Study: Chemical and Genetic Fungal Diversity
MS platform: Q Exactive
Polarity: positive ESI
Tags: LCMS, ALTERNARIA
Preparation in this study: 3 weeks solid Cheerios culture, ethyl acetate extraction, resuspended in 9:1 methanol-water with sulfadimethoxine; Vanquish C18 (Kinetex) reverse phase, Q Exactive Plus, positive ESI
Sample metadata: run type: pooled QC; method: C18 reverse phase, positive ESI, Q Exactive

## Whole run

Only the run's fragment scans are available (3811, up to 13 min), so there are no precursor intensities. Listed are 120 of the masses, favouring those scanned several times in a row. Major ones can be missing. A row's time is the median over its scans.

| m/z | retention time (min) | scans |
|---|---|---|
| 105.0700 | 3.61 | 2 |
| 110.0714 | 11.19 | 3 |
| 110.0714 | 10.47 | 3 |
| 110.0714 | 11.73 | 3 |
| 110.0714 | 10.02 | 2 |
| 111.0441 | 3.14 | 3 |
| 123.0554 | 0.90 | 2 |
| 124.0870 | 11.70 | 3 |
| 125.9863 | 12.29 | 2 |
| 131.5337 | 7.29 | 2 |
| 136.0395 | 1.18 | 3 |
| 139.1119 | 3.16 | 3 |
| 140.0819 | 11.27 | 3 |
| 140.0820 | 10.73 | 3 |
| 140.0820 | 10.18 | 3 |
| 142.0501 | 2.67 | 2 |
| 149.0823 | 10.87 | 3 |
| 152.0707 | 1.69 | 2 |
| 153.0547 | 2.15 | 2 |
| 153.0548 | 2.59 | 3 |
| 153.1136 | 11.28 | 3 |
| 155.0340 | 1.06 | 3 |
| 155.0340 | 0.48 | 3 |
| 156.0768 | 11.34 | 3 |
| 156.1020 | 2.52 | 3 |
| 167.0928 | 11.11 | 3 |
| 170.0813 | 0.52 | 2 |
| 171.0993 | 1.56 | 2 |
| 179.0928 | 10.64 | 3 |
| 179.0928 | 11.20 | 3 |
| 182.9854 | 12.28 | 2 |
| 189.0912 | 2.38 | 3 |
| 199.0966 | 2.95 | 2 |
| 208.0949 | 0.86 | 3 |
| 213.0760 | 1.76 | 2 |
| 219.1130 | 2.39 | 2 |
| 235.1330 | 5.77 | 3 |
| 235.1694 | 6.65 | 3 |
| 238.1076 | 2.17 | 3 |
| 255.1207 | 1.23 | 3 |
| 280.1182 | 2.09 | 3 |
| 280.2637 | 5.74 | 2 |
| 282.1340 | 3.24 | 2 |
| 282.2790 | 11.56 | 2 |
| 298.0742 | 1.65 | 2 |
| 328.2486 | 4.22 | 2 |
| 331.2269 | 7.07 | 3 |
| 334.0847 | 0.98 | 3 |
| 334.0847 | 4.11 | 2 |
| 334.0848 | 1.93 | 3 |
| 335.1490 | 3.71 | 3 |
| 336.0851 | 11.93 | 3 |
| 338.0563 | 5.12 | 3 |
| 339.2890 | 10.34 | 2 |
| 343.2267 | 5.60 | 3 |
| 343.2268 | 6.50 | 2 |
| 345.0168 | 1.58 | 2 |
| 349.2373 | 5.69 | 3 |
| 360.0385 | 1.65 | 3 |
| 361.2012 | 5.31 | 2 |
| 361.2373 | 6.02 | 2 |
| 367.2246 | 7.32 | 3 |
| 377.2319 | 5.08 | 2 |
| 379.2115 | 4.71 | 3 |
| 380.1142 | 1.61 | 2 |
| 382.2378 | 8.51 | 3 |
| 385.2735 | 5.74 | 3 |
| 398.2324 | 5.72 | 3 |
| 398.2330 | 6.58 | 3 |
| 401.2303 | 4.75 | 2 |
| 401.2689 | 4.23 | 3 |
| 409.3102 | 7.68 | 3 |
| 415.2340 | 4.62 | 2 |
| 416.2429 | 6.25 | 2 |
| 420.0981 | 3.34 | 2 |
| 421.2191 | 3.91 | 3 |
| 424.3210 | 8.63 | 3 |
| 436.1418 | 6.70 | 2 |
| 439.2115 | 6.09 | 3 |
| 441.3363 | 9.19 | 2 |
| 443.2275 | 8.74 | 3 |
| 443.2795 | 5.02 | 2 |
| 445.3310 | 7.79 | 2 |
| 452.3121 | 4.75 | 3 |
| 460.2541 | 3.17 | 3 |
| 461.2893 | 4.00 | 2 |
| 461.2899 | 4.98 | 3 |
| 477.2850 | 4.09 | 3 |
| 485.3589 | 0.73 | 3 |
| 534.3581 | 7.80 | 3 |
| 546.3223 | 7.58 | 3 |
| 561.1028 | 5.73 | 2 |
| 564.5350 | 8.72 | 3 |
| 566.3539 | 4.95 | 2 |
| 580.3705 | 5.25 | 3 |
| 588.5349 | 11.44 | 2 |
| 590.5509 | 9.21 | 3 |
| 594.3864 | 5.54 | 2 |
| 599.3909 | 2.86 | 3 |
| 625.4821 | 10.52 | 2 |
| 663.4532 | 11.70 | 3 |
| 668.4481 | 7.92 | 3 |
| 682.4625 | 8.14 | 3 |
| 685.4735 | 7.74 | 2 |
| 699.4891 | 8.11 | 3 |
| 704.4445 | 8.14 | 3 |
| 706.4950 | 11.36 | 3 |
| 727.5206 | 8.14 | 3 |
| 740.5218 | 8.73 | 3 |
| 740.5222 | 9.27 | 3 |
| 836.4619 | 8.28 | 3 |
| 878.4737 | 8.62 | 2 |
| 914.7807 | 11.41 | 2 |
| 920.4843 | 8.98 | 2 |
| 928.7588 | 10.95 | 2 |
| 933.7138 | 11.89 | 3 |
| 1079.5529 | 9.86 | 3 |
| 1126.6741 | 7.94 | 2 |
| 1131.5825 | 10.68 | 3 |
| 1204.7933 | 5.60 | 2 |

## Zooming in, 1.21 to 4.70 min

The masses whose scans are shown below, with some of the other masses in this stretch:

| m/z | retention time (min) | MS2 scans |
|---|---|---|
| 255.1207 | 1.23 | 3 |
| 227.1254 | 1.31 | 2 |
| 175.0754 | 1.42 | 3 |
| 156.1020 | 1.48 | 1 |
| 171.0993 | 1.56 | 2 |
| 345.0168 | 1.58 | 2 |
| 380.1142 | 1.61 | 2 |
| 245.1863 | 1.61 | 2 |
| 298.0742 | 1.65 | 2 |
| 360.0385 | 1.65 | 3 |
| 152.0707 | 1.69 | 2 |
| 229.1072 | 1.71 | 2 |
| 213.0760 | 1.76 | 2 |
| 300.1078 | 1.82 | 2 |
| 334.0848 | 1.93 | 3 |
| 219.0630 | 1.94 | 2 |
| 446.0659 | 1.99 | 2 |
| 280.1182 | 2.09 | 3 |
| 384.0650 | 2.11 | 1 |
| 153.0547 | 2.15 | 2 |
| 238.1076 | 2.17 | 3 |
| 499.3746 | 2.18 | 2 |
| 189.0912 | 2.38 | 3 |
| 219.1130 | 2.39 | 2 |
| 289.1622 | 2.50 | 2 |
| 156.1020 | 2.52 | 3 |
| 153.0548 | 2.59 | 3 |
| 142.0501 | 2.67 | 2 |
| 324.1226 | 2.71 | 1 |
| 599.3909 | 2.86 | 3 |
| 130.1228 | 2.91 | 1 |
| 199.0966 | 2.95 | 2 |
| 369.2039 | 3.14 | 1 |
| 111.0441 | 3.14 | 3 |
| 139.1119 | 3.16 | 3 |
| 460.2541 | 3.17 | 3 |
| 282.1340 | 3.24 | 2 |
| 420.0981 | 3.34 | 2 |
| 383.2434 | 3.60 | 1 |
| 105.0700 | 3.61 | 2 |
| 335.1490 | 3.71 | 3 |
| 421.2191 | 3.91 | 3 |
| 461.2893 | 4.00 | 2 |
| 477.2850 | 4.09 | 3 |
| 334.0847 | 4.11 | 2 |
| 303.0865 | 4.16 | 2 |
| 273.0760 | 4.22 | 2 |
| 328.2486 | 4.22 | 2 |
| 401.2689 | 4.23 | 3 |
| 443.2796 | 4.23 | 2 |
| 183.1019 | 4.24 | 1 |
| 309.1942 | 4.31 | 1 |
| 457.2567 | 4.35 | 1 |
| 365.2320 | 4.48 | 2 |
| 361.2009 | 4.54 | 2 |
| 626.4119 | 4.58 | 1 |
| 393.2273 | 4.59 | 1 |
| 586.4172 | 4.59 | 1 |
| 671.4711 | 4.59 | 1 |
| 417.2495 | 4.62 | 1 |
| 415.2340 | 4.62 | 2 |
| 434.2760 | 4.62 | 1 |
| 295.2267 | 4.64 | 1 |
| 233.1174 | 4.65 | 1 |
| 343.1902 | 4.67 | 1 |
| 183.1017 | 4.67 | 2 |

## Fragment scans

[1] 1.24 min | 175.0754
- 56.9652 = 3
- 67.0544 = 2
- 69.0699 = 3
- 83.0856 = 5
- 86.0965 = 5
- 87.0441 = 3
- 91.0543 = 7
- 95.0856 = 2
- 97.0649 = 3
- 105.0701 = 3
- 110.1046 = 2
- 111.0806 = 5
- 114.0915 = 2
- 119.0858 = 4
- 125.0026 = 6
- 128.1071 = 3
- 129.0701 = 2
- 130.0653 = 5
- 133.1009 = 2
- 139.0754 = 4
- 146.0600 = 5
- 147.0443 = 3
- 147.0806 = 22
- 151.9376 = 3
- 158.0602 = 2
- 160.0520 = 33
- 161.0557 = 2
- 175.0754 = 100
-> Losses from the precursor: CO to 147.0806. Small ions: 130.0653 C9H8N+, 129.0701 C10H9+, 128.1071 C7H14NO+, 119.0858 C9H11+, 114.0915 C6H12NO+, 111.0806 C7H11O+, 105.0701 C8H9+, 97.0649 C6H9O+, 95.0856 C7H11+, 91.0543 C7H7+, 86.0965 C5H12N+, 69.0699 C5H9+, 67.0544 C5H7+.

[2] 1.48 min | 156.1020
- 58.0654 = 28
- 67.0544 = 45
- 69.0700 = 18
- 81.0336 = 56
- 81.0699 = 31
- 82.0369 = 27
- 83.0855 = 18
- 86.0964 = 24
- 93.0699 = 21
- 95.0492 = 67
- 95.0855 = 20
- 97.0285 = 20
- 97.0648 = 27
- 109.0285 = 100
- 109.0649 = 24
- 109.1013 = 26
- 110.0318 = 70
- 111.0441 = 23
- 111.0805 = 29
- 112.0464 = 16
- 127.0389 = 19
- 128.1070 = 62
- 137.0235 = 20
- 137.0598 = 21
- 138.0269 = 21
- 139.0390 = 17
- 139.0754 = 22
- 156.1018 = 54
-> Ion formula C8H14NO2+; adduct and structure open.
Annotated peaks:
156.1018 precursor
139.0754 C8H11O2+ loss of NH3
111.0805 C7H11O+ loss of CH3NO
111.0441 C6H7O2+ loss of C2H7N
109.0649 C7H9O+ loss of CH5NO
97.0648 C6H9O+ loss of C2H5NO
97.0285 C5H5O2+ loss of C3H9N
95.0855 C7H11+ loss of CH3NO2
95.0492 C6H7O+ loss of C2H7NO
93.0699 C7H9+ loss of CH5NO2
83.0855 C6H11+ loss of C2H3NO2
81.0699 C6H9+ loss of C2H5NO2
81.0336 C5H5O+ loss of C3H9NO
69.0700 C5H9+ loss of C3H5NO2
67.0544 C5H7+ loss of C3H7NO2

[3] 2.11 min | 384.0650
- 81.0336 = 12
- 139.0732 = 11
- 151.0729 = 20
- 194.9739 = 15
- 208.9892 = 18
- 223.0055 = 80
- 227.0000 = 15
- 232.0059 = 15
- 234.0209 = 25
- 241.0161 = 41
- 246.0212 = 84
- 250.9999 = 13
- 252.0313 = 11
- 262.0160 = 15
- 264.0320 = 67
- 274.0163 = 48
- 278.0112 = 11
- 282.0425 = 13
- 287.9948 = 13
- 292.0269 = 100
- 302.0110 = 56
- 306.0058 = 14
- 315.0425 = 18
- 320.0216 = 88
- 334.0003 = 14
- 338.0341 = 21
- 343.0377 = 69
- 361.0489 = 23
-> Small ions: 81.0336 C5H5O+.

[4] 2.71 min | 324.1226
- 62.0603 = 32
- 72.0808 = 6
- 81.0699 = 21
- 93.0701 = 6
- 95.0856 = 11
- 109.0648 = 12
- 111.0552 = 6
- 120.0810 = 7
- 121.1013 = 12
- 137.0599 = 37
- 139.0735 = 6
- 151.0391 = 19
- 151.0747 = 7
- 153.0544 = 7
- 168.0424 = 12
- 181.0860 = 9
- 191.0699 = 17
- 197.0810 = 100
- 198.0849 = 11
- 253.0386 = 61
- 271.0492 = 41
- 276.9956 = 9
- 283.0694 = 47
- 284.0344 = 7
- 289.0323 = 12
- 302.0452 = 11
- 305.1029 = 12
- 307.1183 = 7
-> Small ions: 153.0544 C8H9O3+, 137.0599 C8H9O2+, 121.1013 C9H13+, 120.0810 C8H10N+, 111.0552 C5H7N2O+, 109.0648 C7H9O+, 95.0856 C7H11+, 93.0701 C7H9+, 81.0699 C6H9+, 72.0808 C4H10N+, 62.0603 C2H8NO+.

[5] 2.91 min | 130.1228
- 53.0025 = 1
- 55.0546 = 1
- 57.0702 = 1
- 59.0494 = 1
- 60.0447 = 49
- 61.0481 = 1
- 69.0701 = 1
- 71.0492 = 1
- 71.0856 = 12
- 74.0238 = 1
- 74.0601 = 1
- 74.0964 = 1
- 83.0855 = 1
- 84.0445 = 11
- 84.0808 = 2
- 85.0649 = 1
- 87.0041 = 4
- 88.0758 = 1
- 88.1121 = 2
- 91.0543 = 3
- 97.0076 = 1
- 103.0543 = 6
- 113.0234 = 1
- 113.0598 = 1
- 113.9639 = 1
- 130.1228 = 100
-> Likely formula C7H15NO ([M+H]+, ion C7H16NO+).
Structure candidates for C7H15NO [M+H]+, most likely first:
N-(2-methylbutyl)acetamide, CCC(C)CNC(C)=O 0.11
N-pentylacetamide, CCCCCNC(C)=O 0.09
N-(3-Methylbutyl)acetamide, CC(=O)NCCC(C)C 0.07
something else 0.73
Annotated peaks:
130.1228 precursor
88.1121 C5H14N+ loss of C2H2O
84.0808 C5H10N+ loss of C2H6O
71.0856 C5H11+ loss of C2H5NO
60.0447 C2H6NO+ loss of C5H10

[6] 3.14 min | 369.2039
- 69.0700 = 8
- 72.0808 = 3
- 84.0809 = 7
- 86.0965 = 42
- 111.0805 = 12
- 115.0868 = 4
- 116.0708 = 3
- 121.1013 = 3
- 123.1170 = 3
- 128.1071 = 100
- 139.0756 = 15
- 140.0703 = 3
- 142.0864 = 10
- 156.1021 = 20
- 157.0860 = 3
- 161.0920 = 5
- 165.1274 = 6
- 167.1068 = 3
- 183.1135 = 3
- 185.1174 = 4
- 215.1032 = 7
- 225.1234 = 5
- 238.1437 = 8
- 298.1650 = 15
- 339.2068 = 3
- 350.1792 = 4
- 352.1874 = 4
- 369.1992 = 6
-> Small ions: 165.1274 C11H17O+, 161.0920 C6H13N2O3+, 156.1021 C8H14NO2+, 142.0864 C7H12NO2+, 139.0756 C8H11O2+, 128.1071 C7H14NO+, 111.0805 C7H11O+, 86.0965 C5H12N+, 84.0809 C5H10N+, 69.0700 C5H9+.

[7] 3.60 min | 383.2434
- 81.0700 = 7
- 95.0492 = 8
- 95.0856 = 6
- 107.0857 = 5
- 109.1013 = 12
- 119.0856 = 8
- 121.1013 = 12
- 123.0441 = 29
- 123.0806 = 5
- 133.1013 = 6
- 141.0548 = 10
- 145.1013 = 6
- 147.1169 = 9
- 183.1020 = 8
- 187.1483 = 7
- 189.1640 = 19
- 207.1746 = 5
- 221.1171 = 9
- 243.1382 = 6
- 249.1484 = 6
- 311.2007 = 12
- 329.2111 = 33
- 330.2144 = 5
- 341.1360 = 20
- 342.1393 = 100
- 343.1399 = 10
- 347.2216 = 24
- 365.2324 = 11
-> Likely formula C21H34O6 ([M+H]+, ion C21H35O6+).
Annotated peaks:
365.2324 C21H33O5+ loss of H2O
347.2216 C21H31O4+ loss of 2 H2O
329.2111 C21H29O3+ loss of 3 H2O
311.2007 C21H27O2+
249.1484 C15H21O3+
221.1171 C13H17O3+
207.1746 C14H23O+
189.1640 C14H21+
187.1483 C14H19+
183.1020 C10H15O3+
147.1169 C11H15+
145.1013 C11H13+
141.0548 C7H9O3+
133.1013 C10H13+
123.0806 C8H11O+
123.0441 C7H7O2+
121.1013 C9H13+
119.0856 C9H11+
109.1013 C8H13+
107.0857 C8H11+
95.0856 C7H11+
95.0492 C6H7O+
81.0700 C6H9+

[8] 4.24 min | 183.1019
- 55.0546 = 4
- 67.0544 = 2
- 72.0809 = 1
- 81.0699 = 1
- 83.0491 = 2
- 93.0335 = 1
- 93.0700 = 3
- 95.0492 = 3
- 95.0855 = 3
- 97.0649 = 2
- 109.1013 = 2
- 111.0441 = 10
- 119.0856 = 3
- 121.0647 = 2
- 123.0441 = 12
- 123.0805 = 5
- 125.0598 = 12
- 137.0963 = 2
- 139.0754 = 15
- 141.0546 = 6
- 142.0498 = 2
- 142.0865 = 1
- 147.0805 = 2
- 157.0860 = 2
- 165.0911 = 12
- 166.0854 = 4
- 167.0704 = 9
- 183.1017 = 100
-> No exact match. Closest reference: Perillaldehyde, C=C(C)C1CC=C(C=O)CC1 ([M+H]+ 151.1117), shifted by +31.9898 (+O2). So [M+H]+ of C10H14O3. The link is tentative.
Annotated peaks:
183.1017 precursor
167.0704 C9H11O3+ loss of CH4
165.0911 C10H13O2+ loss of H2O
157.0860 C8H13O3+ loss of C2H2
141.0546 C7H9O3+ loss of C3H6
139.0754 C8H11O2+ loss of C2H4O
125.0598 C7H9O2+ loss of C3H6O
123.0805 C8H11O+ loss of C2H4O2
123.0441 C7H7O2+ loss of C3H8O
111.0441 C6H7O2+ loss of C4H8O
109.1013 C8H13+ loss of C2H2O3
95.0855 C7H11+ loss of C3H4O3
95.0492 C6H7O+ loss of C4H8O2
93.0700 C7H9+ loss of C3H6O3
83.0491 C5H7O+
81.0699 C6H9+
67.0544 C5H7+
55.0546 C4H7+

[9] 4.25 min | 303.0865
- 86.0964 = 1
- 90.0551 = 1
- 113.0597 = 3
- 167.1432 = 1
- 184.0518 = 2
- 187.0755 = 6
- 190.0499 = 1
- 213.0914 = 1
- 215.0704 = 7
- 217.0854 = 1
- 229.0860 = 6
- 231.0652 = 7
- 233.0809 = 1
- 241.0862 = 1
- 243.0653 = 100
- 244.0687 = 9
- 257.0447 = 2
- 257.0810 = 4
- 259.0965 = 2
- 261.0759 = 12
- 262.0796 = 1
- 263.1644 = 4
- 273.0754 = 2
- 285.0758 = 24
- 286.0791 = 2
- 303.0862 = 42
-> Level 3: related to the [M+H]+ ion of Nornotatic acid, Cc1cc(O)c(C)c2c1C(=O)Oc1cc(O)c(C(=O)O)c(C)c1O2, with -CO (-27.9949 Da). So [M+H]+ of C16H14O6. The formula is firmer than the structure.
Annotated peaks:
303.0862 precursor
285.0758 C16H13O5+ loss of H2O
261.0759 C14H13O5+ loss of C2H2O
259.0965 C15H15O4+ loss of CO2
243.0653 C14H11O4+ loss of C2H4O2
217.0854 C13H13O3+ loss of C3H2O3
215.0704 C13H11O3+ loss of C3H4O3
187.0755 C12H11O2+

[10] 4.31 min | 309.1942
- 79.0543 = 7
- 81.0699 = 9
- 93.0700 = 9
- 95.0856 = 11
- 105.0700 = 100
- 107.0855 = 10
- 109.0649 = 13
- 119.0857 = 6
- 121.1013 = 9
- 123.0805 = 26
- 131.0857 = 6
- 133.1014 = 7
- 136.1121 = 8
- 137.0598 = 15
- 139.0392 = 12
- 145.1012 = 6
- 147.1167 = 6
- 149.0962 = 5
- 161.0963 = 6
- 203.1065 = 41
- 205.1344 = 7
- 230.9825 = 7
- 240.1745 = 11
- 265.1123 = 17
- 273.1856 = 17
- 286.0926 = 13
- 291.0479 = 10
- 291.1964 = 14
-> Small ions: 149.0962 C10H13O+, 147.1167 C11H15+, 145.1012 C11H13+, 136.1121 C9H14N+, 133.1014 C10H13+, 131.0857 C10H11+, 123.0805 C8H11O+, 121.1013 C9H13+, 119.0857 C9H11+, 109.0649 C7H9O+, 107.0855 C8H11+, 105.0700 C8H9+, 95.0856 C7H11+, 93.0700 C7H9+, 81.0699 C6H9+, 79.0543 C6H7+.

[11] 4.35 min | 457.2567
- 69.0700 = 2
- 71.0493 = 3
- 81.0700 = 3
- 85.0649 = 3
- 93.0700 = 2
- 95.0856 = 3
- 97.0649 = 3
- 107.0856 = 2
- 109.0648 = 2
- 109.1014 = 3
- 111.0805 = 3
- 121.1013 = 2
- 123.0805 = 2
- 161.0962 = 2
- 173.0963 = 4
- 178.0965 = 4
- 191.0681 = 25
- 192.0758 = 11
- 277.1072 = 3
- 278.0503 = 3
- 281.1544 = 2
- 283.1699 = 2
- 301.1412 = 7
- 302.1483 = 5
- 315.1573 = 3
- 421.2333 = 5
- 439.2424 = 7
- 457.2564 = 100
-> Likely formula C25H38O6 ([M+Na]+, ion C25H38NaO6+).
Annotated peaks:
457.2564 precursor
315.1573 C17H24NaO4+
302.1483 C16H23NaO4+•
301.1412 C16H22NaO4+
283.1699 C19H23O2+
277.1072 C15H17O5+
191.0681 C9H12NaO3+
173.0963 C12H13O+
161.0962 C11H13O+
123.0805 C8H11O+
121.1013 C9H13+
111.0805 C7H11O+
109.1014 C8H13+
109.0648 C7H9O+
107.0856 C8H11+
97.0649 C6H9O+
95.0856 C7H11+
93.0700 C7H9+
85.0649 C5H9O+
81.0700 C6H9+
71.0493 C4H7O+
69.0700 C5H9+

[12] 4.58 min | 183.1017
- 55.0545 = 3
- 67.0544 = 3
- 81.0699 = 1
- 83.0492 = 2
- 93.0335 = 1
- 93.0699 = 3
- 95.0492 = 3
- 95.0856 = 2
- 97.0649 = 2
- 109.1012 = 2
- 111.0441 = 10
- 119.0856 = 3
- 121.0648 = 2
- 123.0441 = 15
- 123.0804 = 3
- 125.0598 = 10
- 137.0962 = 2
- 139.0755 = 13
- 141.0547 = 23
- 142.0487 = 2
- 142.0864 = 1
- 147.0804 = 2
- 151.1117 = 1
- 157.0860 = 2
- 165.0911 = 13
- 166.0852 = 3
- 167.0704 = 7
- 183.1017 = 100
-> Likely formula C10H14O3 ([M+H]+, ion C10H15O3+).
Annotated peaks:
183.1017 precursor
167.0704 C9H11O3+ loss of CH4
165.0911 C10H13O2+ loss of H2O
157.0860 C8H13O3+ loss of C2H2
147.0804 C10H11O+ loss of 2 H2O
141.0547 C7H9O3+ loss of C3H6
139.0755 C8H11O2+ loss of C2H4O
137.0962 C9H13O+ loss of CH2O2
125.0598 C7H9O2+ loss of C3H6O
123.0804 C8H11O+ loss of C2H4O2
123.0441 C7H7O2+ loss of C3H8O
121.0648 C8H9O+ loss of C2H6O2
119.0856 C9H11+ loss of CH2O2 + H2O
111.0441 C6H7O2+ loss of C4H8O
109.1012 C8H13+ loss of C2H2O3
97.0649 C6H9O+ loss of C4H6O2
95.0856 C7H11+ loss of C3H4O3
95.0492 C6H7O+ loss of C4H8O2
93.0699 C7H9+ loss of C3H6O3
93.0335 C6H5O+ loss of C4H10O2
83.0492 C5H7O+
81.0699 C6H9+
67.0544 C5H7+
55.0545 C4H7+

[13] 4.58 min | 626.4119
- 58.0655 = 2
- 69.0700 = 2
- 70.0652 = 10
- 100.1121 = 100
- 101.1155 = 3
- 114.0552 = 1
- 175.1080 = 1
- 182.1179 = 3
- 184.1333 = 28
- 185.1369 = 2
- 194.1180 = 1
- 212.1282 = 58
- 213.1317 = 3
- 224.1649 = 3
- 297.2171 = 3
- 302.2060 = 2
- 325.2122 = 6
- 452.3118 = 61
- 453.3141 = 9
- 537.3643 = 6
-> Likely formula C31H55N5O8 ([M+H]+, ion C31H56N5O8+).
Annotated peaks:
537.3643 C28H49N4O6+ loss of C3H7NO2
452.3118 C24H42N3O5+
325.2122 C17H29N2O4+
212.1282 C11H18NO3+
184.1333 C10H18NO2+
100.1121 C6H14N+
70.0652 C4H8N+

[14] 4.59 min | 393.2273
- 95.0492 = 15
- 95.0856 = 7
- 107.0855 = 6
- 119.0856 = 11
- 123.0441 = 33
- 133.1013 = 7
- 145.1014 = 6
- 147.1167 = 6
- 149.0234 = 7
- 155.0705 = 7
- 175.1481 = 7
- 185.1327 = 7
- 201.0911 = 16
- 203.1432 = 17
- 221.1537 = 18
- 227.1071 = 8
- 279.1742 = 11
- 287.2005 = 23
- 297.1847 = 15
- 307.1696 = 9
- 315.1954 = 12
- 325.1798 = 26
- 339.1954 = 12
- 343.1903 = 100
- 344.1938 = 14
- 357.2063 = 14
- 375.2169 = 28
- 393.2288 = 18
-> Ion formula C22H33O6+; adduct and structure open.
Annotated peaks:
393.2288 precursor
375.2169 C22H31O5+ loss of H2O
357.2063 C22H29O4+ loss of 2 H2O
343.1903 C21H27O4+
339.1954 C22H27O3+ loss of 3 H2O
325.1798 C21H25O3+
315.1954 C20H27O3+ loss of C2H6O3
307.1696 C21H23O2+
297.1847 C20H25O2+
287.2005 C19H27O2+
279.1742 C20H23O+
221.1537 C14H21O2+
203.1432 C14H19O+
201.0911 C13H13O2+
185.1327 C14H17+
175.1481 C13H19+
155.0705 C8H11O3+
149.0234 C8H5O3+
147.1167 C11H15+
145.1014 C11H13+
133.1013 C10H13+
123.0441 C7H7O2+
119.0856 C9H11+
107.0855 C8H11+
95.0856 C7H11+
95.0492 C6H7O+

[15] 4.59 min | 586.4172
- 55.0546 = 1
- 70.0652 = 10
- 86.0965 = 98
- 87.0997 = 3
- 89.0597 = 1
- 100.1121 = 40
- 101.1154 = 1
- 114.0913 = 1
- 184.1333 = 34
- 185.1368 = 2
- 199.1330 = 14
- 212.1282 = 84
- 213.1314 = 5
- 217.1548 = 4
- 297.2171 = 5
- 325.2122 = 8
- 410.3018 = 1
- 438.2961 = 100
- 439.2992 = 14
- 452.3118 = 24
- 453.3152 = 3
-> Likely formula C29H52N4O7 ([M+NH4]+, ion C29H56N5O7+).
Annotated peaks:
452.3118 C24H42N3O5+
438.2961 C23H40N3O5+
325.2122 C17H29N2O4+
297.2171 C16H29N2O3+
212.1282 C11H18NO3+
199.1330 C11H19O3+
184.1333 C10H18NO2+
100.1121 C6H14N+
86.0965 C5H12N+
70.0652 C4H8N+

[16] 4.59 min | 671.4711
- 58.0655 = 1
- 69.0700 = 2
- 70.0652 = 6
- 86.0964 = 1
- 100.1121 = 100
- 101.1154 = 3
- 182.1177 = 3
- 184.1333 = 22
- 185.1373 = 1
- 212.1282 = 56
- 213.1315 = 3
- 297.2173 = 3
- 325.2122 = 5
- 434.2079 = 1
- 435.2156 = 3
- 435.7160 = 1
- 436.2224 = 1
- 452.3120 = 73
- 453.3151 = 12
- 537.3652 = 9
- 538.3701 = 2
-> Likely formula C33H59N5O8 ([M+NH4]+, ion C33H63N6O8+).
Annotated peaks:
537.3652 C28H49N4O6+
452.3120 C24H42N3O5+
325.2122 C17H29N2O4+
212.1282 C11H18NO3+
184.1333 C10H18NO2+
100.1121 C6H14N+
70.0652 C4H8N+

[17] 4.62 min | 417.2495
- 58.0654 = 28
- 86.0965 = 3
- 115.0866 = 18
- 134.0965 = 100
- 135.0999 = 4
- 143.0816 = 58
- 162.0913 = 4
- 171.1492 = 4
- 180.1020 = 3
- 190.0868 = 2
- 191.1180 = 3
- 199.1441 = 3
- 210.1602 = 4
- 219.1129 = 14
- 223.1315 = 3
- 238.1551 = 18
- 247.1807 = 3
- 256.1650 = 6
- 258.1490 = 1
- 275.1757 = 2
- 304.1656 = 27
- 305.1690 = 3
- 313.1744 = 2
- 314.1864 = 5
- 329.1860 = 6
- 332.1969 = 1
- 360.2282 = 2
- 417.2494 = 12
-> Likely formula C22H32N4O4 ([M+H]+, ion C22H33N4O4+). Class: Carboxylic acids and derivatives.
Structure candidates for C22H32N4O4 [M+H]+, most likely first:
CC(C)CC1N=C(O)C(C)N(C)C(=O)CN=C(O)C(Cc2ccccc2)N(C)C1=O 0.14
CC(C)CC1NC(=O)C(Cc2ccccc2)N(C)C(=O)CNC(=O)C(C)N(C)C1=O (in silico) 0.03
something else 0.83
Annotated peaks:
417.2494 precursor
329.1860 C19H25N2O3+ loss of C3H8N2O
314.1864 C18H24N3O2+
304.1656 C16H22N3O3+
256.1650 C12H22N3O3+
238.1551 C12H20N3O2+
219.1129 C12H15N2O2+
210.1602 C11H20N3O+
162.0913 C10H12NO+
143.0816 C6H11N2O2+
134.0965 C9H12N+
115.0866 C5H11N2O+
58.0654 C3H8N+

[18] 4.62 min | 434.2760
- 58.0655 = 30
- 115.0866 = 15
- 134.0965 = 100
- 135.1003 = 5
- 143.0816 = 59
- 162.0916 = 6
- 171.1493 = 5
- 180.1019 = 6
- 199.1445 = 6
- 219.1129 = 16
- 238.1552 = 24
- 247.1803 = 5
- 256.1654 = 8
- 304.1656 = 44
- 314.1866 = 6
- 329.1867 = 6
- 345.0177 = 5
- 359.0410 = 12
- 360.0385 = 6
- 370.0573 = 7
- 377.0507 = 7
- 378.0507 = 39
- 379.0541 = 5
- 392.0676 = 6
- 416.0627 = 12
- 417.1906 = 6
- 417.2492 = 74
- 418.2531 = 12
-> Elutes with scan 17, and the two masses fit one molecule, C22H32N4O4, as [M+H]+ there and [M+NH4]+ here. So this ion is probably C22H36N5O4+.
Annotated peaks:
417.2492 C22H33N4O4+ loss of NH3
329.1867 C19H25N2O3+
314.1866 C18H24N3O2+
304.1656 C16H22N3O3+
256.1654 C12H22N3O3+
247.1803 C15H23N2O+
238.1552 C12H20N3O2+
219.1129 C12H15N2O2+
199.1445 C10H19N2O2+
180.1019 C10H14NO2+
171.1493 C9H19N2O+
162.0916 C10H12NO+
143.0816 C6H11N2O2+
134.0965 C9H12N+
115.0866 C5H11N2O+
58.0655 C3H8N+

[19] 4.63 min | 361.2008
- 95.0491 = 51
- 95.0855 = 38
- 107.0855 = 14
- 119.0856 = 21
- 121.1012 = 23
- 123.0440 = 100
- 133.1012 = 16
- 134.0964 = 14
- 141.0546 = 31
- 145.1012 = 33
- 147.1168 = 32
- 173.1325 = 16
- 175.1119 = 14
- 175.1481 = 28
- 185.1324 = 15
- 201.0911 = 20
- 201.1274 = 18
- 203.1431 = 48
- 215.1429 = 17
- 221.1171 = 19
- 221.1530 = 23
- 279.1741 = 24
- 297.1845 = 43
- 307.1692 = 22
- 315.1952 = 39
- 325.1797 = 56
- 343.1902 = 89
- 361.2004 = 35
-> Ion formula C21H29O5+; adduct and structure open. Class: Prenol lipids.
Annotated peaks:
361.2004 precursor
343.1902 C21H27O4+ loss of H2O
325.1797 C21H25O3+ loss of 2 H2O
315.1952 C20H27O3+ loss of CH2O2
307.1692 C21H23O2+ loss of 3 H2O
297.1845 C20H25O2+ loss of CH2O2 + H2O
279.1741 C20H23O+
221.1530 C14H21O2+
221.1171 C13H17O3+
215.1429 C15H19O+
203.1431 C14H19O+
201.1274 C14H17O+
201.0911 C13H13O2+
185.1324 C14H17+
175.1481 C13H19+
175.1119 C12H15O+
173.1325 C13H17+
147.1168 C11H15+
145.1012 C11H13+
141.0546 C7H9O3+
133.1012 C10H13+
123.0440 C7H7O2+
121.1012 C9H13+
119.0856 C9H11+
107.0855 C8H11+
95.0855 C7H11+
95.0491 C6H7O+

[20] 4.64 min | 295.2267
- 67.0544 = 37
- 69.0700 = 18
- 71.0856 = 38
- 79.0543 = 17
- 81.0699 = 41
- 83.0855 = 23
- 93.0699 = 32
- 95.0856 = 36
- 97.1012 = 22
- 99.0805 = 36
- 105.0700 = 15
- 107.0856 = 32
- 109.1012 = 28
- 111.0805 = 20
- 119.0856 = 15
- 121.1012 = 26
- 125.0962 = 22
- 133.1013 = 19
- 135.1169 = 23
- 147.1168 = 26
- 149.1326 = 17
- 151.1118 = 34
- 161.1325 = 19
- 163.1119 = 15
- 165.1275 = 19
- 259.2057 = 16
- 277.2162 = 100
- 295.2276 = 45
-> Ion formula C18H31O3+; adduct and structure open.
Annotated peaks:
295.2276 precursor
277.2162 C18H29O2+ loss of H2O
259.2057 C18H27O+ loss of 2 H2O
165.1275 C11H17O+
163.1119 C11H15O+
161.1325 C12H17+
151.1118 C10H15O+
149.1326 C11H17+
147.1168 C11H15+
135.1169 C10H15+
133.1013 C10H13+
125.0962 C8H13O+
121.1012 C9H13+
119.0856 C9H11+
111.0805 C7H11O+
109.1012 C8H13+
107.0856 C8H11+
105.0700 C8H9+
99.0805 C6H11O+
97.1012 C7H13+
95.0856 C7H11+
93.0699 C7H9+
83.0855 C6H11+
81.0699 C6H9+
79.0543 C6H7+
71.0856 C5H11+
69.0700 C5H9+
67.0544 C5H7+

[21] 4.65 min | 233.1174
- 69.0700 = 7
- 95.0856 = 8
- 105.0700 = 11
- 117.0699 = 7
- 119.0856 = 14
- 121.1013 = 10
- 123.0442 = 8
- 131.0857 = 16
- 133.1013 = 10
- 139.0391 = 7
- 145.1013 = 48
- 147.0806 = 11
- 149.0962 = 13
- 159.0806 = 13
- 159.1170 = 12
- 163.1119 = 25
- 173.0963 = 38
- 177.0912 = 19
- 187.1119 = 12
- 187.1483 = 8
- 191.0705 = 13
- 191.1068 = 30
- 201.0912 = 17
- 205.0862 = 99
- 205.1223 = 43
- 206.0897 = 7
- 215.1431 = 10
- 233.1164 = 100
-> Ion formula C14H17O3+; adduct and structure open. May be an in-source fragment.
Annotated peaks:
233.1164 precursor
205.1223 C13H17O2+ loss of CO
205.0862 C12H13O3+ loss of C2H4
201.0912 C13H13O2+ loss of CH4O
191.1068 C12H15O2+ loss of C2H2O
191.0705 C11H11O3+ loss of C3H6
187.1119 C13H15O+ loss of CH2O2
177.0912 C11H13O2+ loss of C3H4O
173.0963 C12H13O+ loss of C2H4O2
163.1119 C11H15O+ loss of C3H2O2
159.1170 C12H15+ loss of C2H2O3
159.0806 C11H11O+ loss of C3H6O2
149.0962 C10H13O+ loss of C4H4O2
147.0806 C10H11O+ loss of C4H6O2
145.1013 C11H13+ loss of C3H4O3
139.0391 C7H7O3+ loss of C7H10
133.1013 C10H13+
131.0857 C10H11+
123.0442 C7H7O2+
121.1013 C9H13+
119.0856 C9H11+
117.0699 C9H9+
105.0700 C8H9+
95.0856 C7H11+
69.0700 C5H9+

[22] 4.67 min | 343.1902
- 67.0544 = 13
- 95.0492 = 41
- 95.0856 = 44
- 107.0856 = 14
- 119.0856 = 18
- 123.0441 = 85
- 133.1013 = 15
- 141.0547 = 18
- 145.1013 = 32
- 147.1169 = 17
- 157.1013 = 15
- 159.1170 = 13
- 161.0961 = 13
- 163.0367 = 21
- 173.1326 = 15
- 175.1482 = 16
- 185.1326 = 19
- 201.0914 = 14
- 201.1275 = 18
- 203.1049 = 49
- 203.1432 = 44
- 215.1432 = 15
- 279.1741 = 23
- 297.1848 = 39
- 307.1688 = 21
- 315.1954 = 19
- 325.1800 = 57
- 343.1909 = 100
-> Ion formula C21H27O4+; adduct and structure open. Class: Prenol lipids.
Annotated peaks:
343.1909 precursor
325.1800 C21H25O3+ loss of H2O
315.1954 C20H27O3+ loss of CO
307.1688 C21H23O2+ loss of 2 H2O
297.1848 C20H25O2+ loss of CH2O2
279.1741 C20H23O+ loss of CH2O2 + H2O
215.1432 C15H19O+
203.1432 C14H19O+
201.1275 C14H17O+
201.0914 C13H13O2+
185.1326 C14H17+
175.1482 C13H19+
173.1326 C13H17+
161.0961 C11H13O+
159.1170 C12H15+
157.1013 C12H13+
147.1169 C11H15+
145.1013 C11H13+
141.0547 C7H9O3+
133.1013 C10H13+
123.0441 C7H7O2+
119.0856 C9H11+
107.0856 C8H11+
95.0856 C7H11+
95.0492 C6H7O+
67.0544 C5H7+

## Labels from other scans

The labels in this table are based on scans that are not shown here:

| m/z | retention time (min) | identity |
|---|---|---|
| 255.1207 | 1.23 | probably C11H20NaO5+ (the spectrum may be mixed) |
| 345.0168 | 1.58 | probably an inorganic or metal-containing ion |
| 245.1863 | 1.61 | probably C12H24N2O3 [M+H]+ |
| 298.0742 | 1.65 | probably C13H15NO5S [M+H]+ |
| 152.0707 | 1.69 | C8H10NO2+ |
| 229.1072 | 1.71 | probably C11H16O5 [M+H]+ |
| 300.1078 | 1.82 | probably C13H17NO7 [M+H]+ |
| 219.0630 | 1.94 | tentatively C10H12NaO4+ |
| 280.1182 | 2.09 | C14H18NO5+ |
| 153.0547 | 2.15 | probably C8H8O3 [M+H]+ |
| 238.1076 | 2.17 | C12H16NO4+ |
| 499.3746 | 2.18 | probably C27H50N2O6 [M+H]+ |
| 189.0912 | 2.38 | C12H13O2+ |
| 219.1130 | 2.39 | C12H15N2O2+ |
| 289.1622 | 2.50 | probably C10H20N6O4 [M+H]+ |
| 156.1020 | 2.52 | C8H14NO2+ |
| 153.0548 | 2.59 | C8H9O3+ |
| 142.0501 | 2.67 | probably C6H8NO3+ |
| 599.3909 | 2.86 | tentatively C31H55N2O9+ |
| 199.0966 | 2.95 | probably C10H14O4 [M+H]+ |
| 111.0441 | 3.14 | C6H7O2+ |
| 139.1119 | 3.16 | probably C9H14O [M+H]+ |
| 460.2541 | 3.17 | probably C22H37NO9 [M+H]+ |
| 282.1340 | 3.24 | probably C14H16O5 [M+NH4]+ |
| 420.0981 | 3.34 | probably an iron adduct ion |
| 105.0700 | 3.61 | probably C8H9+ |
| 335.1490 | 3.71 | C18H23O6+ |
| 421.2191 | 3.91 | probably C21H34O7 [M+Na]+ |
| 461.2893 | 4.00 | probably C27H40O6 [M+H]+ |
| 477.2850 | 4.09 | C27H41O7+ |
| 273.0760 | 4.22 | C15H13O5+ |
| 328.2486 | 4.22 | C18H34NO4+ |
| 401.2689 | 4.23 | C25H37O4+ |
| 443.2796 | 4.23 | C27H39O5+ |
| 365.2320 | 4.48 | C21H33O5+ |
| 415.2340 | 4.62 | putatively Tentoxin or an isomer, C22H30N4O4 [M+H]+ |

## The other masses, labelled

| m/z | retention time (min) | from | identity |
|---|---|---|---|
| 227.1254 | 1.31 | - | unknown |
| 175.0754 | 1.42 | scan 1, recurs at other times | unknown (perhaps background, or a peak's tail) |
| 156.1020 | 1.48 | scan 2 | C8H14NO2+ |
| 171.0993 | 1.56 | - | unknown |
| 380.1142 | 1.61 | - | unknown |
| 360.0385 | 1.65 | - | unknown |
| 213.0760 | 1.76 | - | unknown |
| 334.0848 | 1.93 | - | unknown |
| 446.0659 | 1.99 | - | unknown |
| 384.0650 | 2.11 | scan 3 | unknown |
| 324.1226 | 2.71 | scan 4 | unknown |
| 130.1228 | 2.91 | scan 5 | probably C7H15NO [M+H]+ |
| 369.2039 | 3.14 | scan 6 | unknown |
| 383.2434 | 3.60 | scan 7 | probably C21H34O6 [M+H]+ |
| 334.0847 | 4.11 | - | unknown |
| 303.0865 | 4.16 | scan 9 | probably C16H14O6 [M+H]+ |
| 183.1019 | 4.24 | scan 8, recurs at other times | probably C10H14O3 [M+H]+ (perhaps background, or a peak's tail) |
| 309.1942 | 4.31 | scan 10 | unknown |
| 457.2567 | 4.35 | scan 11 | probably C25H38O6 [M+Na]+ |
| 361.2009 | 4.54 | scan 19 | C21H29O5+ |
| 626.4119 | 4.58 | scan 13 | probably C31H55N5O8 [M+H]+ |
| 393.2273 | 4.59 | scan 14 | C22H33O6+ |
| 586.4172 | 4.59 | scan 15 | probably C29H52N4O7 [M+NH4]+ |
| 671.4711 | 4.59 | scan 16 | probably C33H59N5O8 [M+NH4]+ |
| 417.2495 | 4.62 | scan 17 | probably C22H32N4O4 [M+H]+ |
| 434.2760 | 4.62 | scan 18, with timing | probably [M+NH4]+ of the molecule that gives 417.2495 (C22H32N4O4) |
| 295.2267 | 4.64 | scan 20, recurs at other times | C18H31O3+ (perhaps background, or a peak's tail) |
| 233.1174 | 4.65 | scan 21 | C14H17O3+ |
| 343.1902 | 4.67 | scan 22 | C21H27O4+ |
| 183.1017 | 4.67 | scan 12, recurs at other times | probably C10H14O3 [M+H]+ (perhaps background, or a peak's tail) |

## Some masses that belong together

- At 4.62 min, 2 masses probably come from one molecule, C22H32N4O4: 417.2495 [M+H]+ and 434.2760 [M+NH4]+.